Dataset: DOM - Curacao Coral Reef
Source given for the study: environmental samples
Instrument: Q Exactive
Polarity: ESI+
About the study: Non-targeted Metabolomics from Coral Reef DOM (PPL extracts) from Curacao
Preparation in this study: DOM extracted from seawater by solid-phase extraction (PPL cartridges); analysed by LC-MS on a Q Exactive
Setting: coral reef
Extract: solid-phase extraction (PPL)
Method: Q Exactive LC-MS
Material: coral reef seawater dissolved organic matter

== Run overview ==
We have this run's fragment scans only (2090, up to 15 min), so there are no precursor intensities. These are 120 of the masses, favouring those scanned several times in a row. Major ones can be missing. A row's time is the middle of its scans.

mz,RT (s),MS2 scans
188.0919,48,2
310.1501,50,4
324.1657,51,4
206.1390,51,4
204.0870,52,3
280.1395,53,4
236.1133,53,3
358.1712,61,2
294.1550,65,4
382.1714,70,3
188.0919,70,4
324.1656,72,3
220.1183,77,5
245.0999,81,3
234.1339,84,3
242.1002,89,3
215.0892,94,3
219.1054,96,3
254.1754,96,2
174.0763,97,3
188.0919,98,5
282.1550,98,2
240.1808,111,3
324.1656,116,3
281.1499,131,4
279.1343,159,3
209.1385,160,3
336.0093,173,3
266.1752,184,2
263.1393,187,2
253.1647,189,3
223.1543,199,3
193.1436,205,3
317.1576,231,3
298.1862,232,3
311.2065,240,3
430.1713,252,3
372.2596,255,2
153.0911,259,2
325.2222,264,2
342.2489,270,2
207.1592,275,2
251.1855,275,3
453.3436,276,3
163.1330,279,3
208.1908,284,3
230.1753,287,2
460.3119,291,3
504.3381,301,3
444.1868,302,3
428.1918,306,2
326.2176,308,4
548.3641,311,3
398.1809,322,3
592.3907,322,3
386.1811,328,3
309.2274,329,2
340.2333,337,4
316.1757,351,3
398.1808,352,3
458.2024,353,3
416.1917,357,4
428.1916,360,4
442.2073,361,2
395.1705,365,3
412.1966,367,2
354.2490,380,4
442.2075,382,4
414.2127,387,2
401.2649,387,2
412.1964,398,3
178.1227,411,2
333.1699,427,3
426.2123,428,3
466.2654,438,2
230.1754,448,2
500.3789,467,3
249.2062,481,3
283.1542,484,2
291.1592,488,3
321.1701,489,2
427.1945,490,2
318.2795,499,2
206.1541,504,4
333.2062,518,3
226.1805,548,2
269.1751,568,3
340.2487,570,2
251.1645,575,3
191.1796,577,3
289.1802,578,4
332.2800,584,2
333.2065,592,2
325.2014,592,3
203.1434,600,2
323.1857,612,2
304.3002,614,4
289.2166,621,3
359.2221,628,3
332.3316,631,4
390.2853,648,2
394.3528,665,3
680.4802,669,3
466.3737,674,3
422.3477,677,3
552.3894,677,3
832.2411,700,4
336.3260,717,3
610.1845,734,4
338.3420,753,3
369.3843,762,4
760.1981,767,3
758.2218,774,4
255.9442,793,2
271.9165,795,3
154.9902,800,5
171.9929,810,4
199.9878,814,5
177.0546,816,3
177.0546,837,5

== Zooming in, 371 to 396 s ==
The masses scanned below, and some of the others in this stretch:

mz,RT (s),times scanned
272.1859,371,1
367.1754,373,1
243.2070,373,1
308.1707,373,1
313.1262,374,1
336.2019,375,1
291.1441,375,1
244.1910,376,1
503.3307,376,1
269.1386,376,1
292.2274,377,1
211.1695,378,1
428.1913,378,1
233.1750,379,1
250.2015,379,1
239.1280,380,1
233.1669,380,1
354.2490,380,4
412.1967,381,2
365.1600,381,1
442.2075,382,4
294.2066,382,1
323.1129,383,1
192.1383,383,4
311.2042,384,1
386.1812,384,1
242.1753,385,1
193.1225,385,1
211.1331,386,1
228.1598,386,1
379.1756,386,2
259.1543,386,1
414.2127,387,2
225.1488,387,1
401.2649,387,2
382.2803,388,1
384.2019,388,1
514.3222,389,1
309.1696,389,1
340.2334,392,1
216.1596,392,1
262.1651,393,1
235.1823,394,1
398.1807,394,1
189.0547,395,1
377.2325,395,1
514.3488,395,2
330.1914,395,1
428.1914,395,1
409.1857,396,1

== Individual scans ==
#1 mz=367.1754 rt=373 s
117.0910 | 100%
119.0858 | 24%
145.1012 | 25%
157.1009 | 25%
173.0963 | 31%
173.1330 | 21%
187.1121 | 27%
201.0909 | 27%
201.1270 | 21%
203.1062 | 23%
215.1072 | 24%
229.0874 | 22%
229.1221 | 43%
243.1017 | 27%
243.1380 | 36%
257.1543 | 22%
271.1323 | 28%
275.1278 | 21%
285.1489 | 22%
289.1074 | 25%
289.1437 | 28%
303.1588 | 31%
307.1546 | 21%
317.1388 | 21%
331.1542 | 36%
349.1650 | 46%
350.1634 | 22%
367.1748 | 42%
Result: Likely formula C19H26O7 ([M+H]+, ion C19H27O7+). Estimated probability 0.94.
Peaks: 117.0910 = C6H13O2+ | 119.0858 = C9H11+ | 145.1012 = C11H13+ | 157.1009 = C12H13+ | 173.0963 = C12H13O+ | 173.1330 = C13H17+ | 187.1121 = C13H15O+ | 201.0909 = C13H13O2+ | 201.1270 = C14H17O+ | 203.1062 = C13H15O2+ | 215.1072 = C14H15O2+ | 229.1221 = C15H17O2+ | 243.1380 = C16H19O2+ | 257.1543 = C17H21O2+ | 271.1323 = C17H19O3+ | 275.1278 = C16H19O4+ (C3H8O3 lost) | 285.1489 = C18H21O3+ | 289.1074 = C16H17O5+ | 289.1437 = C17H21O4+ (C2H6O3 lost) | 303.1588 = C18H23O4+ (CH2O2 + H2O lost) | 307.1546 = C17H23O5+ (C2H4O2 lost) | 317.1388 = C18H21O5+ | 331.1542 = C19H23O5+ (2 H2O lost) | 349.1650 = C19H25O6+ (H2O lost) | 367.1748 = precursor

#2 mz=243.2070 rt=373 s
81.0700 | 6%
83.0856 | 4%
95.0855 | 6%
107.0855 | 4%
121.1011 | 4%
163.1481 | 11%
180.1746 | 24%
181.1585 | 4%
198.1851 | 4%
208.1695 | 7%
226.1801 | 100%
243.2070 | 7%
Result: Likely formula C13H26N2O2 ([M+H]+, ion C13H27N2O2+). Estimated probability 0.90.
Candidates for C13H26N2O2 [M+H]+, with the chance of each: tridecanediamide, NC(=O)CCCCCCCCCCCC(N)=O 39% | not listed 61%
Peaks: 81.0700 = C6H9+ | 83.0856 = C6H11+ | 95.0855 = C7H11+ | 107.0855 = C8H11+ | 121.1011 = C9H13+ | 163.1481 = C12H19+ | 180.1746 = C12H22N+ (CH5NO2 lost) | 181.1585 = C12H21O+ (CH6N2O lost) | 198.1851 = C12H24NO+ (CH3NO lost) | 208.1695 = C13H22NO+ (H2O + NH3 lost) | 226.1801 = C13H24NO2+ (NH3 lost) | 243.2070 = precursor

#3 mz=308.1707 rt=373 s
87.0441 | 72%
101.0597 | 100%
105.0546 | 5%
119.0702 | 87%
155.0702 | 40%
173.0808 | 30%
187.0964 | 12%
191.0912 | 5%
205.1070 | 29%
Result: Tentatively COC(=O)CC(C)OC(=O)CC(C)OC(=O)CC(C)O (C13H22O7, [M+NH4]+). Estimated probability 0.51. Class: Carboxylic acids and derivatives.
Candidates for C13H22O7 [M+NH4]+, with the chance of each: COC(=O)CC(C)OC(=O)CC(C)OC(=O)CC(C)O 51% | not listed 49%
Peaks: 87.0441 = C4H7O2+ | 101.0597 = C5H9O2+ | 105.0546 = C4H9O3+ | 119.0702 = C5H11O3+ | 155.0702 = C8H11O3+ | 173.0808 = C8H13O4+ | 187.0964 = C9H15O4+ | 191.0912 = C8H15O5+ | 205.1070 = C9H17O5+

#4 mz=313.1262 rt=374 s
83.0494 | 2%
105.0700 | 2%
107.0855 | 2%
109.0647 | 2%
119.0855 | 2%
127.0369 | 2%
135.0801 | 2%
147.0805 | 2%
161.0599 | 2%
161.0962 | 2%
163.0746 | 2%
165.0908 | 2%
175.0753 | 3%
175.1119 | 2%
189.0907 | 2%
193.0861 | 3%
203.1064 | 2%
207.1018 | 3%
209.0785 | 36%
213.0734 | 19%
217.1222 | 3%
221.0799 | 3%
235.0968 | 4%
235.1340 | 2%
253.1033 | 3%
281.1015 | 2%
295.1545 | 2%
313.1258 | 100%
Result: Comes out with scan 3, and the two masses fit one molecule, C13H22O7, as [M+NH4]+ there and [M+Na]+ here. So this ion is probably C13H22NaO7+.
Candidates for C13H22O7 [M+Na]+, with the chance of each: COC(=O)CC(C)OC(=O)CC(C)OC(=O)CC(C)O 11% | not listed 89%
Peaks: 83.0494 = C5H7O+ | 105.0700 = C8H9+ | 107.0855 = C8H11+ | 109.0647 = C7H9O+ | 119.0855 = C9H11+ | 127.0369 = C4H8NaO3+ | 135.0801 = C9H11O+ | 147.0805 = C10H11O+ | 161.0599 = C10H9O2+ | 161.0962 = C11H13O+ | 163.0746 = C10H11O2+ | 165.0908 = C10H13O2+ | 175.0753 = C11H11O2+ | 175.1119 = C12H15O+ | 189.0907 = C12H13O2+ | 193.0861 = C11H13O3+ | 207.1018 = C12H15O3+ | 209.0785 = C9H14NaO4+ | 213.0734 = C8H14NaO5+ | 221.0799 = C12H13O4+ | 235.0968 = C13H15O4+ | 313.1258 = precursor

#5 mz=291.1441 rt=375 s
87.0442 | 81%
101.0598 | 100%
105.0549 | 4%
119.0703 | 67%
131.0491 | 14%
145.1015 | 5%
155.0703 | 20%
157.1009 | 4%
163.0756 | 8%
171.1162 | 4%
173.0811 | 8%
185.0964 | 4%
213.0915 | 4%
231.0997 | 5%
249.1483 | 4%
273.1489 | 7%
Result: Comes out with scan 3, and together they fit one molecule, C13H22O7, as [M+NH4]+ there and [M+H]+ here. The ion is then C13H23O7+.
Peaks: 87.0442 = C4H7O2+ | 101.0598 = C5H9O2+ | 105.0549 = C4H9O3+ | 119.0703 = C5H11O3+ | 131.0491 = C9H7O+ | 145.1015 = C11H13+ | 155.0703 = C8H11O3+ | 157.1009 = C12H13+ | 163.0756 = C10H11O2+ | 173.0811 = C8H13O4+

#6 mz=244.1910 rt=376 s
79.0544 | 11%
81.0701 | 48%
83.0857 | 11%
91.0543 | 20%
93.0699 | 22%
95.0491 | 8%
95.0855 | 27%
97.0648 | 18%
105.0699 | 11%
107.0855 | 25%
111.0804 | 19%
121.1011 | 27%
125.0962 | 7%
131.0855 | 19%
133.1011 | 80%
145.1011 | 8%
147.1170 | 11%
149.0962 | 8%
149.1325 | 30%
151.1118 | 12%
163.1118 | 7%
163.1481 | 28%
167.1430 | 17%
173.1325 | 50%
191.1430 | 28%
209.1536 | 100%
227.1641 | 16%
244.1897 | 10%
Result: Likely formula C13H22O3 ([M+NH4]+, ion C13H26NO3+). Estimated probability 0.95.
Candidates for C13H22O3 [M+NH4]+, with the chance of each: tridecane-2,7,12-trione, CC(=O)CCCCC(=O)CCCCC(C)=O 28% | not listed 72%
Peaks: 79.0544 = C6H7+ | 81.0701 = C6H9+ | 83.0857 = C6H11+ | 91.0543 = C7H7+ | 93.0699 = C7H9+ | 95.0491 = C6H7O+ | 95.0855 = C7H11+ | 97.0648 = C6H9O+ | 105.0699 = C8H9+ | 107.0855 = C8H11+ | 111.0804 = C7H11O+ | 121.1011 = C9H13+ | 125.0962 = C8H13O+ | 131.0855 = C10H11+ | 133.1011 = C10H13+ | 145.1011 = C11H13+ | 147.1170 = C11H15+ | 149.0962 = C10H13O+ | 149.1325 = C11H17+ | 151.1118 = C10H15O+ | 163.1118 = C11H15O+ | 163.1481 = C12H19+ | 167.1430 = C11H19O+ (C2H7NO2 lost) | 173.1325 = C13H17+ | 191.1430 = C13H19O+ (2 H2O + NH3 lost) | 209.1536 = C13H21O2+ (H2O + NH3 lost) | 227.1641 = C13H23O3+ (NH3 lost) | 244.1897 = precursor

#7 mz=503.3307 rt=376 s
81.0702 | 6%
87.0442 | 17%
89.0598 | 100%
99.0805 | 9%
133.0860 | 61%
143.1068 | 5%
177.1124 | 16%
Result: Fragments with one fitting formula: 133.0860 C6H13O3+, 99.0805 C6H11O+, 89.0598 C4H9O2+, 87.0442 C4H7O2+, 81.0702 C6H9+. No formula scored well. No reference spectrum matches.

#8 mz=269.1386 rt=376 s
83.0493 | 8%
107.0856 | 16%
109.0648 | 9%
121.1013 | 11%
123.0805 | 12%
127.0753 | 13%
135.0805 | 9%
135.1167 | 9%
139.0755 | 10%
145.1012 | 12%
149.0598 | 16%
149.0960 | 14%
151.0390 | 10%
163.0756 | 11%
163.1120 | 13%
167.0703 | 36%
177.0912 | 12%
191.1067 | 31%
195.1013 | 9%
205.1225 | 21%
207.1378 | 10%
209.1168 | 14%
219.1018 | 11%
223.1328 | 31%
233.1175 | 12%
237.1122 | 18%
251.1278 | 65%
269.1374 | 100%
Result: The ion is C14H21O5+. Estimated probability 1.00.
Peaks: 83.0493 = C5H7O+ | 107.0856 = C8H11+ | 109.0648 = C7H9O+ | 121.1013 = C9H13+ | 123.0805 = C8H11O+ | 127.0753 = C7H11O2+ | 135.0805 = C9H11O+ | 135.1167 = C10H15+ | 139.0755 = C8H11O2+ | 145.1012 = C11H13+ | 149.0598 = C9H9O2+ | 149.0960 = C10H13O+ | 151.0390 = C8H7O3+ | 163.0756 = C10H11O2+ | 163.1120 = C11H15O+ | 167.0703 = C9H11O3+ | 177.0912 = C11H13O2+ (C3H8O3 lost) | 191.1067 = C12H15O2+ (C2H6O3 lost) | 195.1013 = C11H15O3+ (C3H6O2 lost) | 205.1225 = C13H17O2+ (CH2O2 + H2O lost) | 207.1378 = C13H19O2+ (CH2O3 lost) | 209.1168 = C12H17O3+ (C2H4O2 lost) | 219.1018 = C13H15O3+ | 223.1328 = C13H19O3+ (CH2O2 lost) | 233.1175 = C14H17O3+ (2 H2O lost) | 237.1122 = C13H17O4+ (CH4O lost) | 251.1278 = C14H19O4+ (H2O lost) | 269.1374 = precursor

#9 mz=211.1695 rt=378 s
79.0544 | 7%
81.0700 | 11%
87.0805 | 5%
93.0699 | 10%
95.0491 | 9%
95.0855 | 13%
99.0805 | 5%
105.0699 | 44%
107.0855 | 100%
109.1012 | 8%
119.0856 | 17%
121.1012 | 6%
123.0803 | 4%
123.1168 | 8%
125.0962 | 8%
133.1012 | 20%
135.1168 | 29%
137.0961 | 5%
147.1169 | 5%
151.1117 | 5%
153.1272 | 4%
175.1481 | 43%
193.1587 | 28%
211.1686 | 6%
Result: Likely formula C13H22O2 ([M+H]+, ion C13H23O2+). Estimated probability 0.90.
Candidates for C13H22O2 [M+H]+, with the chance of each: CC(=O)CCC=C(C)CCC(=O)C(C)C (in silico) 9% | C=C1CCC(O)C(C)(C)C1CCC(C)=O 7% | 4-(4-hydroxy-2,6,6-trimethylcyclohexen-1-yl)butan-2-one, CC(=O)CCC1=C(C)CC(O)CC1(C)C 4% | not listed 80%
Peaks: 79.0544 = C6H7+ | 81.0700 = C6H9+ | 87.0805 = C5H11O+ | 93.0699 = C7H9+ | 95.0491 = C6H7O+ | 95.0855 = C7H11+ | 99.0805 = C6H11O+ | 105.0699 = C8H9+ | 107.0855 = C8H11+ | 109.1012 = C8H13+ | 121.1012 = C9H13+ (C4H10O2 lost) | 123.0803 = C8H11O+ (C5H12O lost) | 123.1168 = C9H15+ (C4H8O2 lost) | 125.0962 = C8H13O+ (C5H10O lost) | 133.1012 = C10H13+ | 135.1168 = C10H15+ (C3H8O2 lost) | 137.0961 = C9H13O+ (C4H10O lost) | 147.1169 = C11H15+ | 151.1117 = C10H15O+ (C3H8O lost) | 153.1272 = C10H17O+ (C3H6O lost) | 175.1481 = C13H19+ (2 H2O lost) | 193.1587 = C13H21O+ (H2O lost) | 211.1686 = precursor

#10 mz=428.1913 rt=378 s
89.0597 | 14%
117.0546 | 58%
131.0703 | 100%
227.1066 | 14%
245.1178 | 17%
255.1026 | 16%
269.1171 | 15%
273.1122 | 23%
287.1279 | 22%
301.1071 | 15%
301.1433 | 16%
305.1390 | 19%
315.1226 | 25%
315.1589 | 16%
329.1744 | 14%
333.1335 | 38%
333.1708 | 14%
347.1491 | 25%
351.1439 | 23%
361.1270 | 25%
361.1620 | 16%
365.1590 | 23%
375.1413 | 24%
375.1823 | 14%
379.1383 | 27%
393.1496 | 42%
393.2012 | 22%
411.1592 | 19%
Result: Likely formula C20H26O9 ([M+NH4]+, ion C20H30NO9+). Estimated probability 0.96.
Peaks: 89.0597 = C4H9O2+ | 117.0546 = C5H9O3+ | 131.0703 = C6H11O3+ | 227.1066 = C15H15O2+ | 245.1178 = C15H17O3+ | 269.1171 = C17H17O3+ | 287.1279 = C17H19O4+ | 301.1071 = C17H17O5+ | 301.1433 = C18H21O4+ | 305.1390 = C17H21O5+ | 315.1226 = C18H19O5+ | 315.1589 = C19H23O4+ | 333.1335 = C18H21O6+ | 333.1708 = C19H25O5+ (CH5NO4 lost) | 347.1491 = C19H23O6+ | 351.1439 = C18H23O7+ (C2H7NO2 lost) | 361.1270 = C19H21O7+ | 365.1590 = C19H25O7+ (CH5NO2 lost) | 379.1383 = C19H23O8+

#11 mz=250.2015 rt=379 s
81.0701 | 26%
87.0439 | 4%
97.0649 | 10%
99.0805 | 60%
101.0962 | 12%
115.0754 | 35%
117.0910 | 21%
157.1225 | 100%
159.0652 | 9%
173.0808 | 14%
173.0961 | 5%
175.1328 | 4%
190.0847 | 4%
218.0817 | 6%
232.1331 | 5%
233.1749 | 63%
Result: Likely formula C12H24O4 ([M+NH4]+, ion C12H28NO4+). Estimated probability 0.97.
Peaks: 81.0701 = C6H9+ | 87.0439 = C4H7O2+ | 97.0649 = C6H9O+ | 99.0805 = C6H11O+ | 101.0962 = C6H13O+ | 115.0754 = C6H11O2+ | 117.0910 = C6H13O2+ | 157.1225 = C9H17O2+ | 175.1328 = C9H19O3+ (C3H9NO lost) | 233.1749 = C12H25O4+ (NH3 lost)

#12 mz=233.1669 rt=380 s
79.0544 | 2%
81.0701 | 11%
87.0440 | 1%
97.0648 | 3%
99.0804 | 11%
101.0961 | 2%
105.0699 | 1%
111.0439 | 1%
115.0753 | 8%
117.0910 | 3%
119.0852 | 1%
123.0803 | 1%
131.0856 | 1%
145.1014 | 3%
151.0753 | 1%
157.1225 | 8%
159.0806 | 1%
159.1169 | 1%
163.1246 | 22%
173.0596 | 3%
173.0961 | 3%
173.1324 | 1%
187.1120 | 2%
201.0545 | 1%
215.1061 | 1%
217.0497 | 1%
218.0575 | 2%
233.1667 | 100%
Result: Fragments with one fitting formula: 159.1169 C12H15+, 145.1014 C11H13+, 131.0856 C10H11+, 101.0961 C6H13O+, 99.0804 C6H11O+, 81.0701 C6H9+, 79.0544 C6H7+. No formula scored well. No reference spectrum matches.

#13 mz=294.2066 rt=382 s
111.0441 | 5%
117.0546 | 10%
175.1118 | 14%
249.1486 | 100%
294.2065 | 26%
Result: The ion is C17H28NO3+. Estimated probability 0.99.
Peaks: 111.0441 = C6H7O2+ | 117.0546 = C5H9O3+ | 175.1118 = C12H15O+ | 249.1486 = C15H21O3+ (C2H7N lost) | 294.2065 = precursor

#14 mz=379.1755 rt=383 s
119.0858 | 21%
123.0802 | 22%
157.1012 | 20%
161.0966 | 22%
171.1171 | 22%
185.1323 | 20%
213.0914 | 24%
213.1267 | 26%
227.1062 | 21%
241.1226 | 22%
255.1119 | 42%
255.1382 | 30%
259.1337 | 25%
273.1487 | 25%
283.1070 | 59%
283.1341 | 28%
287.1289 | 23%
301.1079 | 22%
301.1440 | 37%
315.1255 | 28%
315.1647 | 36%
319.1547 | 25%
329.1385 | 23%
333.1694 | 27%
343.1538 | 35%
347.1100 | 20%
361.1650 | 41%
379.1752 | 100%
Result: Likely formula C20H26O7 ([M+H]+, ion C20H27O7+). Estimated probability 0.96.
Peaks: 119.0858 = C9H11+ | 123.0802 = C8H11O+ | 157.1012 = C12H13+ | 161.0966 = C11H13O+ | 171.1171 = C13H15+ | 185.1323 = C14H17+ | 213.0914 = C14H13O2+ | 213.1267 = C15H17O+ | 227.1062 = C15H15O2+ | 241.1226 = C16H17O2+ | 255.1382 = C17H19O2+ | 259.1337 = C16H19O3+ | 273.1487 = C17H21O3+ | 287.1289 = C17H19O4+ (C3H8O3 lost) | 301.1079 = C17H17O5+ | 301.1440 = C18H21O4+ (C2H6O3 lost) | 319.1547 = C18H23O5+ (C2H4O2 lost) | 329.1385 = C19H21O5+ | 333.1694 = C19H25O5+ (CH2O2 lost) | 343.1538 = C20H23O5+ (2 H2O lost) | 361.1650 = C20H25O6+ (H2O lost) | 379.1752 = precursor

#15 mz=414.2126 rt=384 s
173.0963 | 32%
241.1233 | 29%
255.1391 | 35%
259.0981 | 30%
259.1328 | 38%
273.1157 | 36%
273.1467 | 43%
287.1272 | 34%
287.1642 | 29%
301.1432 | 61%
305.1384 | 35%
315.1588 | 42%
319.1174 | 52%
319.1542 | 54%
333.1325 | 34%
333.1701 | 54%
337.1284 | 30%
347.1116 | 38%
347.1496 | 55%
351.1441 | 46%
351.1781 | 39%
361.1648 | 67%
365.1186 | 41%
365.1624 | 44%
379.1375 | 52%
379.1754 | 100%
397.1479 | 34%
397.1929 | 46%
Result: Likely formula C20H28O8 ([M+NH4]+, ion C20H32NO8+). Estimated probability 0.99.
Peaks: 173.0963 = C12H13O+ | 287.1272 = C17H19O4+ | 287.1642 = C18H23O3+ | 301.1432 = C18H21O4+ | 305.1384 = C17H21O5+ | 315.1588 = C19H23O4+ | 319.1174 = C17H19O6+ | 319.1542 = C18H23O5+ | 333.1325 = C18H21O6+ | 333.1701 = C19H25O5+ | 337.1284 = C17H21O7+ | 347.1496 = C19H23O6+ | 351.1441 = C18H23O7+ | 361.1648 = C20H25O6+ (2 H2O + NH3 lost) | 379.1754 = C20H27O7+ (H2O + NH3 lost)

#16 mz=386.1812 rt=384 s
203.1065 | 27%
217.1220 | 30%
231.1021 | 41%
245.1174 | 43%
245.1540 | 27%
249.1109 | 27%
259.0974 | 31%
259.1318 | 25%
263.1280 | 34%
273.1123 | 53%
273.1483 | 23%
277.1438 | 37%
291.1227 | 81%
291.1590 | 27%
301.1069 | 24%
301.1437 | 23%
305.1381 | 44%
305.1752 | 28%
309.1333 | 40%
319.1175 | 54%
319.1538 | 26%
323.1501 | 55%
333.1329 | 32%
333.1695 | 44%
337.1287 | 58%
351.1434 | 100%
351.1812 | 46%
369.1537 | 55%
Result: Likely formula C18H24O8 ([M+NH4]+, ion C18H28NO8+). Estimated probability 0.99.
Peaks: 203.1065 = C13H15O2+ | 217.1220 = C14H17O2+ | 245.1174 = C15H17O3+ | 245.1540 = C16H21O2+ | 259.0974 = C15H15O4+ | 263.1280 = C15H19O4+ | 273.1123 = C16H17O4+ | 273.1483 = C17H21O3+ | 277.1438 = C16H21O4+ | 291.1227 = C16H19O5+ | 291.1590 = C17H23O4+ (CH5NO4 lost) | 301.1069 = C17H17O5+ | 305.1381 = C17H21O5+ | 309.1333 = C16H21O6+ (C2H7NO2 lost) | 319.1175 = C17H19O6+ | 323.1501 = C17H23O6+ (CH5NO2 lost) | 333.1329 = C18H21O6+ (2 H2O + NH3 lost) | 337.1287 = C17H21O7+ | 351.1434 = C18H23O7+ (H2O + NH3 lost) | 369.1537 = C18H25O8+ (NH3 lost)

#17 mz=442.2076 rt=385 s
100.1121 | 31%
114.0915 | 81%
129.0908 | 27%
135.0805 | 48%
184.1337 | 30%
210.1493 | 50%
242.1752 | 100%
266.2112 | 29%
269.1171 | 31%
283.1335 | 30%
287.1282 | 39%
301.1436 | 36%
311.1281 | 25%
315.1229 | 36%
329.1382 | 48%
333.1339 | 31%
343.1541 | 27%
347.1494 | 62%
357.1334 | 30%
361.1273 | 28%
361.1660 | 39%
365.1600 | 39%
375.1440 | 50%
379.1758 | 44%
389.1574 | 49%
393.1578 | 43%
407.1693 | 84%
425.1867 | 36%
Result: The ion is C21H32NO9+. Estimated probability 0.99.
Peaks: 129.0908 = C7H13O2+ | 135.0805 = C9H11O+ | 184.1337 = C10H18NO2+ | 210.1493 = C12H20NO2+ | 242.1752 = C13H24NO3+ | 266.2112 = C16H28NO2+ | 283.1335 = C18H19O3+ | 301.1436 = C18H21O4+ | 311.1281 = C19H19O4+ | 315.1229 = C18H19O5+ | 329.1382 = C19H21O5+ | 333.1339 = C18H21O6+ | 343.1541 = C20H23O5+ | 347.1494 = C19H23O6+ | 357.1334 = C20H21O6+ | 361.1273 = C19H21O7+ | 361.1660 = C20H25O6+ | 365.1600 = C19H25O7+ (C2H7NO2 lost) | 375.1440 = C20H23O7+ | 379.1758 = C20H27O7+ (CH5NO2 lost) | 407.1693 = C21H27O8+ (H2O + NH3 lost)

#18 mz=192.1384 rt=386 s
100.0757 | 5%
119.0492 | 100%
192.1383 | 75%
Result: The ion is C12H18NO+. Estimated probability 1.00. Class: Benzene and substituted derivatives.
Peaks: 100.0757 = C5H10NO+ (C7H8 lost) | 119.0492 = C8H7O+ (C4H11N lost) | 192.1383 = precursor

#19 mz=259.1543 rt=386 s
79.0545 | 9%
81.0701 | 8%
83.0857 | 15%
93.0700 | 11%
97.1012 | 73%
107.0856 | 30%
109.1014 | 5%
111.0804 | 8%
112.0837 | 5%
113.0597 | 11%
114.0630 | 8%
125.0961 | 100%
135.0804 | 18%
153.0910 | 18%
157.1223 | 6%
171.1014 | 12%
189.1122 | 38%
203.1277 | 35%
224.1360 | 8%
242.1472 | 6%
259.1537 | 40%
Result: The ion is C13H23O5+. Estimated probability 1.00.
Peaks: 79.0545 = C6H7+ | 81.0701 = C6H9+ | 83.0857 = C6H11+ | 93.0700 = C7H9+ | 97.1012 = C7H13+ | 107.0856 = C8H11+ | 109.1014 = C8H13+ | 111.0804 = C7H11O+ | 113.0597 = C6H9O2+ | 125.0961 = C8H13O+ | 135.0804 = C9H11O+ | 153.0910 = C9H13O2+ | 157.1223 = C9H17O2+ | 171.1014 = C9H15O3+ (C4H8O2 lost) | 189.1122 = C9H17O4+ (C4H6O lost) | 203.1277 = C10H19O4+ (C3H4O lost) | 259.1537 = precursor

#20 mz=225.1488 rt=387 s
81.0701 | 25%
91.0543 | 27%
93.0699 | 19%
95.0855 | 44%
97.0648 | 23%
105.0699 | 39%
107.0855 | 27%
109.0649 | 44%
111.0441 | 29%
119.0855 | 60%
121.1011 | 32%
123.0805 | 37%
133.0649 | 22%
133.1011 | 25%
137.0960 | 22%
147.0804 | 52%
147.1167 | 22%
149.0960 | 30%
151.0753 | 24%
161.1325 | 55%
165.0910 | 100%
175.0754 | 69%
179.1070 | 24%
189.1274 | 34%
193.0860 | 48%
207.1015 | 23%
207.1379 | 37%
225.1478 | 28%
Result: Likely formula C13H20O3 ([M+H]+, ion C13H21O3+). Estimated probability 0.86.
Peaks: 81.0701 = C6H9+ | 91.0543 = C7H7+ | 93.0699 = C7H9+ | 95.0855 = C7H11+ | 97.0648 = C6H9O+ | 105.0699 = C8H9+ | 107.0855 = C8H11+ | 109.0649 = C7H9O+ | 111.0441 = C6H7O2+ | 119.0855 = C9H11+ | 121.1011 = C9H13+ | 123.0805 = C8H11O+ | 133.1011 = C10H13+ (C3H8O3 lost) | 137.0960 = C9H13O+ (C4H8O2 lost) | 147.0804 = C10H11O+ | 147.1167 = C11H15+ (C2H6O3 lost) | 149.0960 = C10H13O+ (C3H8O2 lost) | 151.0753 = C9H11O2+ (C4H10O lost) | 161.1325 = C12H17+ (CH2O2 + H2O lost) | 165.0910 = C10H13O2+ (C3H8O lost) | 179.1070 = C11H15O2+ (C2H6O lost) | 189.1274 = C13H17O+ (2 H2O lost) | 207.1379 = C13H19O2+ (H2O lost) | 225.1478 = precursor

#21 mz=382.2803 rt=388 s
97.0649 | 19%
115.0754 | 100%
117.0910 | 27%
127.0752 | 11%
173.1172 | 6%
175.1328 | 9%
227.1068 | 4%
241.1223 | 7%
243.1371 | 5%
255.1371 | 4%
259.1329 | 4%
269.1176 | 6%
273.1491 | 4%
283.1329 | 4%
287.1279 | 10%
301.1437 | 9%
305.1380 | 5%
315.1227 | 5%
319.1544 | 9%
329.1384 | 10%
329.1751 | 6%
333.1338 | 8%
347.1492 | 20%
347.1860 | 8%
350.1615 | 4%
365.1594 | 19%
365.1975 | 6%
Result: Likely formula C18H36O7 ([M+NH4]+, ion C18H40NO7+). Estimated probability 0.94.
Peaks: 97.0649 = C6H9O+ | 115.0754 = C6H11O2+ | 117.0910 = C6H13O2+ | 127.0752 = C7H11O2+ | 173.1172 = C9H17O3+ | 175.1328 = C9H19O3+

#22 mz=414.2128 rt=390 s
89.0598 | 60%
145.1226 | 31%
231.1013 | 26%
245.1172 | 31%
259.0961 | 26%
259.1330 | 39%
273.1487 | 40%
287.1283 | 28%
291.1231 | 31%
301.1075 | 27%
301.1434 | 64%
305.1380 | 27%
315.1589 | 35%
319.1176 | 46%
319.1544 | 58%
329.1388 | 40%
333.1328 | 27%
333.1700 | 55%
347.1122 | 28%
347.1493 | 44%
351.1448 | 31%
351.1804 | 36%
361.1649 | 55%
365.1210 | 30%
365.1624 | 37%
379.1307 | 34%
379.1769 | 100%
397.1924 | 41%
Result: Likely formula C20H28O8 ([M+NH4]+, ion C20H32NO8+). Estimated probability 0.97.
Peaks: 89.0598 = C4H9O2+ | 145.1226 = C8H17O2+ | 273.1487 = C17H21O3+ | 287.1283 = C17H19O4+ | 301.1075 = C17H17O5+ | 301.1434 = C18H21O4+ | 305.1380 = C17H21O5+ | 315.1589 = C19H23O4+ | 319.1176 = C17H19O6+ | 319.1544 = C18H23O5+ | 329.1388 = C19H21O5+ | 333.1328 = C18H21O6+ | 333.1700 = C19H25O5+ | 347.1493 = C19H23O6+ | 351.1448 = C18H23O7+ | 351.1804 = C19H27O6+ (CH5NO2 lost) | 361.1649 = C20H25O6+ (2 H2O + NH3 lost)

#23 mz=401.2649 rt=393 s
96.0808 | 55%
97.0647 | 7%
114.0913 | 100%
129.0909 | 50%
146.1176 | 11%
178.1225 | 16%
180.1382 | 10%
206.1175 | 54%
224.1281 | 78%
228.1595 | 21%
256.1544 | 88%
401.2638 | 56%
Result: Tentatively COC(=O)CCCCCNC(=O)CCCCC(=O)NCCCCCC(=O)OC (C20H36N2O6, [M+H]+). Estimated probability 0.62. Class: Fatty Acyls.
Candidates for C20H36N2O6 [M+H]+, with the chance of each: COC(=O)CCCCCNC(=O)CCCCC(=O)NCCCCCC(=O)OC 62% | not listed 38%
Peaks: 96.0808 = C6H10N+ | 97.0647 = C6H9O+ | 114.0913 = C6H12NO+ | 129.0909 = C7H13O2+ | 146.1176 = C7H16NO2+ | 178.1225 = C11H16NO+ | 180.1382 = C11H18NO+ | 206.1175 = C12H16NO2+ | 224.1281 = C12H18NO3+ | 228.1595 = C12H22NO3+ | 256.1544 = C13H22NO4+ | 401.2638 = precursor

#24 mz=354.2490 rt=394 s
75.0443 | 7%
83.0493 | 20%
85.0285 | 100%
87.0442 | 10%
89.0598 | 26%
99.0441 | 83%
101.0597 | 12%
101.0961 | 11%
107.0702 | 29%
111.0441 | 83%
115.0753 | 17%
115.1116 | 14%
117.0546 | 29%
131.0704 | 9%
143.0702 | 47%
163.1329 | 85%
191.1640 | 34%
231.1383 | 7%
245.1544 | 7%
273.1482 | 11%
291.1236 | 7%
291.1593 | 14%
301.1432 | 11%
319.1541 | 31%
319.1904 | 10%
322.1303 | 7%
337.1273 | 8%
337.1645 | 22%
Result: Likely formula C16H32O7 ([M+NH4]+, ion C16H36NO7+). Estimated probability 0.96.
Peaks: 75.0443 = C3H7O2+ | 83.0493 = C5H7O+ | 85.0285 = C4H5O2+ | 87.0442 = C4H7O2+ | 89.0598 = C4H9O2+ | 99.0441 = C5H7O2+ | 101.0597 = C5H9O2+ | 101.0961 = C6H13O+ | 107.0702 = C4H11O3+ | 111.0441 = C6H7O2+ | 115.0753 = C6H11O2+ | 115.1116 = C7H15O+ | 117.0546 = C5H9O3+ | 131.0704 = C6H11O3+ | 143.0702 = C7H11O3+ | 163.1329 = C8H19O3+ | 191.1640 = C10H23O3+

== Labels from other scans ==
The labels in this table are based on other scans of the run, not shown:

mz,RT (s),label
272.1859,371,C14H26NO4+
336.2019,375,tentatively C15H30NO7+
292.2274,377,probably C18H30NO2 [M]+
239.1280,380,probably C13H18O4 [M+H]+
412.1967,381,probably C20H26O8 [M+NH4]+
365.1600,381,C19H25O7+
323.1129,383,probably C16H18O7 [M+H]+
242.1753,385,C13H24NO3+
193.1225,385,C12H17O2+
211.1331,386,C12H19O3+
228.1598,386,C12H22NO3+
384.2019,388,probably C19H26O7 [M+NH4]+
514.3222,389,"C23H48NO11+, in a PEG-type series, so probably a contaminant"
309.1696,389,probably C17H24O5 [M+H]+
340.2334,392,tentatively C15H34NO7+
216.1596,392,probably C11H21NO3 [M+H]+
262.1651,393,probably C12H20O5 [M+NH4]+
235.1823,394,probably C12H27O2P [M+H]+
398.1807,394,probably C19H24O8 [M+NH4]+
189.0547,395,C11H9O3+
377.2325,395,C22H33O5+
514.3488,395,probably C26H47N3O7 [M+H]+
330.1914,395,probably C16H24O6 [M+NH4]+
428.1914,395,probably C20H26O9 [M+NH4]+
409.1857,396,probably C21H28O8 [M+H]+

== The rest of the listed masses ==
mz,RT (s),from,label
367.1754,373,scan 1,probably C19H26O7 [M+H]+
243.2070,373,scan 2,probably C13H26N2O2 [M+H]+
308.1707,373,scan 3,"tentatively COC(=O)CC(C)OC(=O)CC(C)OC(=O)CC(C)O, C13H22O7 [M+NH4]+"
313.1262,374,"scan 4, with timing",probably [M+Na]+ of the molecule that gives 308.1707 (tentatively COC(=O)CC(C)OC(=O)CC(C)OC(=O)CC(C)O)
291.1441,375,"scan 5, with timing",probably [M+H]+ of the molecule that gives 308.1707 (tentatively COC(=O)CC(C)OC(=O)CC(C)OC(=O)CC(C)O)
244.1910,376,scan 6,probably C13H22O3 [M+NH4]+
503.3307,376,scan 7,unlabelled
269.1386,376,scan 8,C14H21O5+
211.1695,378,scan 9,probably C13H22O2 [M+H]+
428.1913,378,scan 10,probably C20H26O9 [M+NH4]+
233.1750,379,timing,probably [M+H]+ of the molecule that gives 250.2015 (C12H24O4)
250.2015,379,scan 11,probably C12H24O4 [M+NH4]+
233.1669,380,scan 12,unlabelled
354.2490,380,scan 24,probably C16H32O7 [M+NH4]+
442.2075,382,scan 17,C21H32NO9+
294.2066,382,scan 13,C17H28NO3+
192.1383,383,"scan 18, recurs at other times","C12H18NO+ (perhaps background, or a peak's tail)"
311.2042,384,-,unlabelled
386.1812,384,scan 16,probably C18H24O8 [M+NH4]+
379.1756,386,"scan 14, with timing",probably [M+H-H2O]+ of the molecule that gives 414.2127 (C20H28O8)
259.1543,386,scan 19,C13H23O5+
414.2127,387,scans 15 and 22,probably C20H28O8 [M+NH4]+
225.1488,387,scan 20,probably C13H20O3 [M+H]+
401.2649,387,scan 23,"tentatively COC(=O)CCCCCNC(=O)CCCCC(=O)NCCCCCC(=O)OC, C20H36N2O6 [M+H]+, usually a lab contaminant"
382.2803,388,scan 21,probably C18H36O7 [M+NH4]+

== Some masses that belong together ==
- At 373 s, 3 masses probably come from one molecule, tentatively COC(=O)CC(C)OC(=O)CC(C)OC(=O)CC(C)O (C13H22O7): 308.1707 [M+NH4]+, 291.1441 [M+H]+ and 313.1262 [M+Na]+.
- At 379 s, 2 masses probably come from one molecule, C12H24O4: 250.2015 [M+NH4]+ and 233.1750 [M+H]+.
- At 387 s, 2 masses probably come from one molecule, C20H28O8: 414.2127 [M+NH4]+ and 379.1756 [M+H-H2O]+.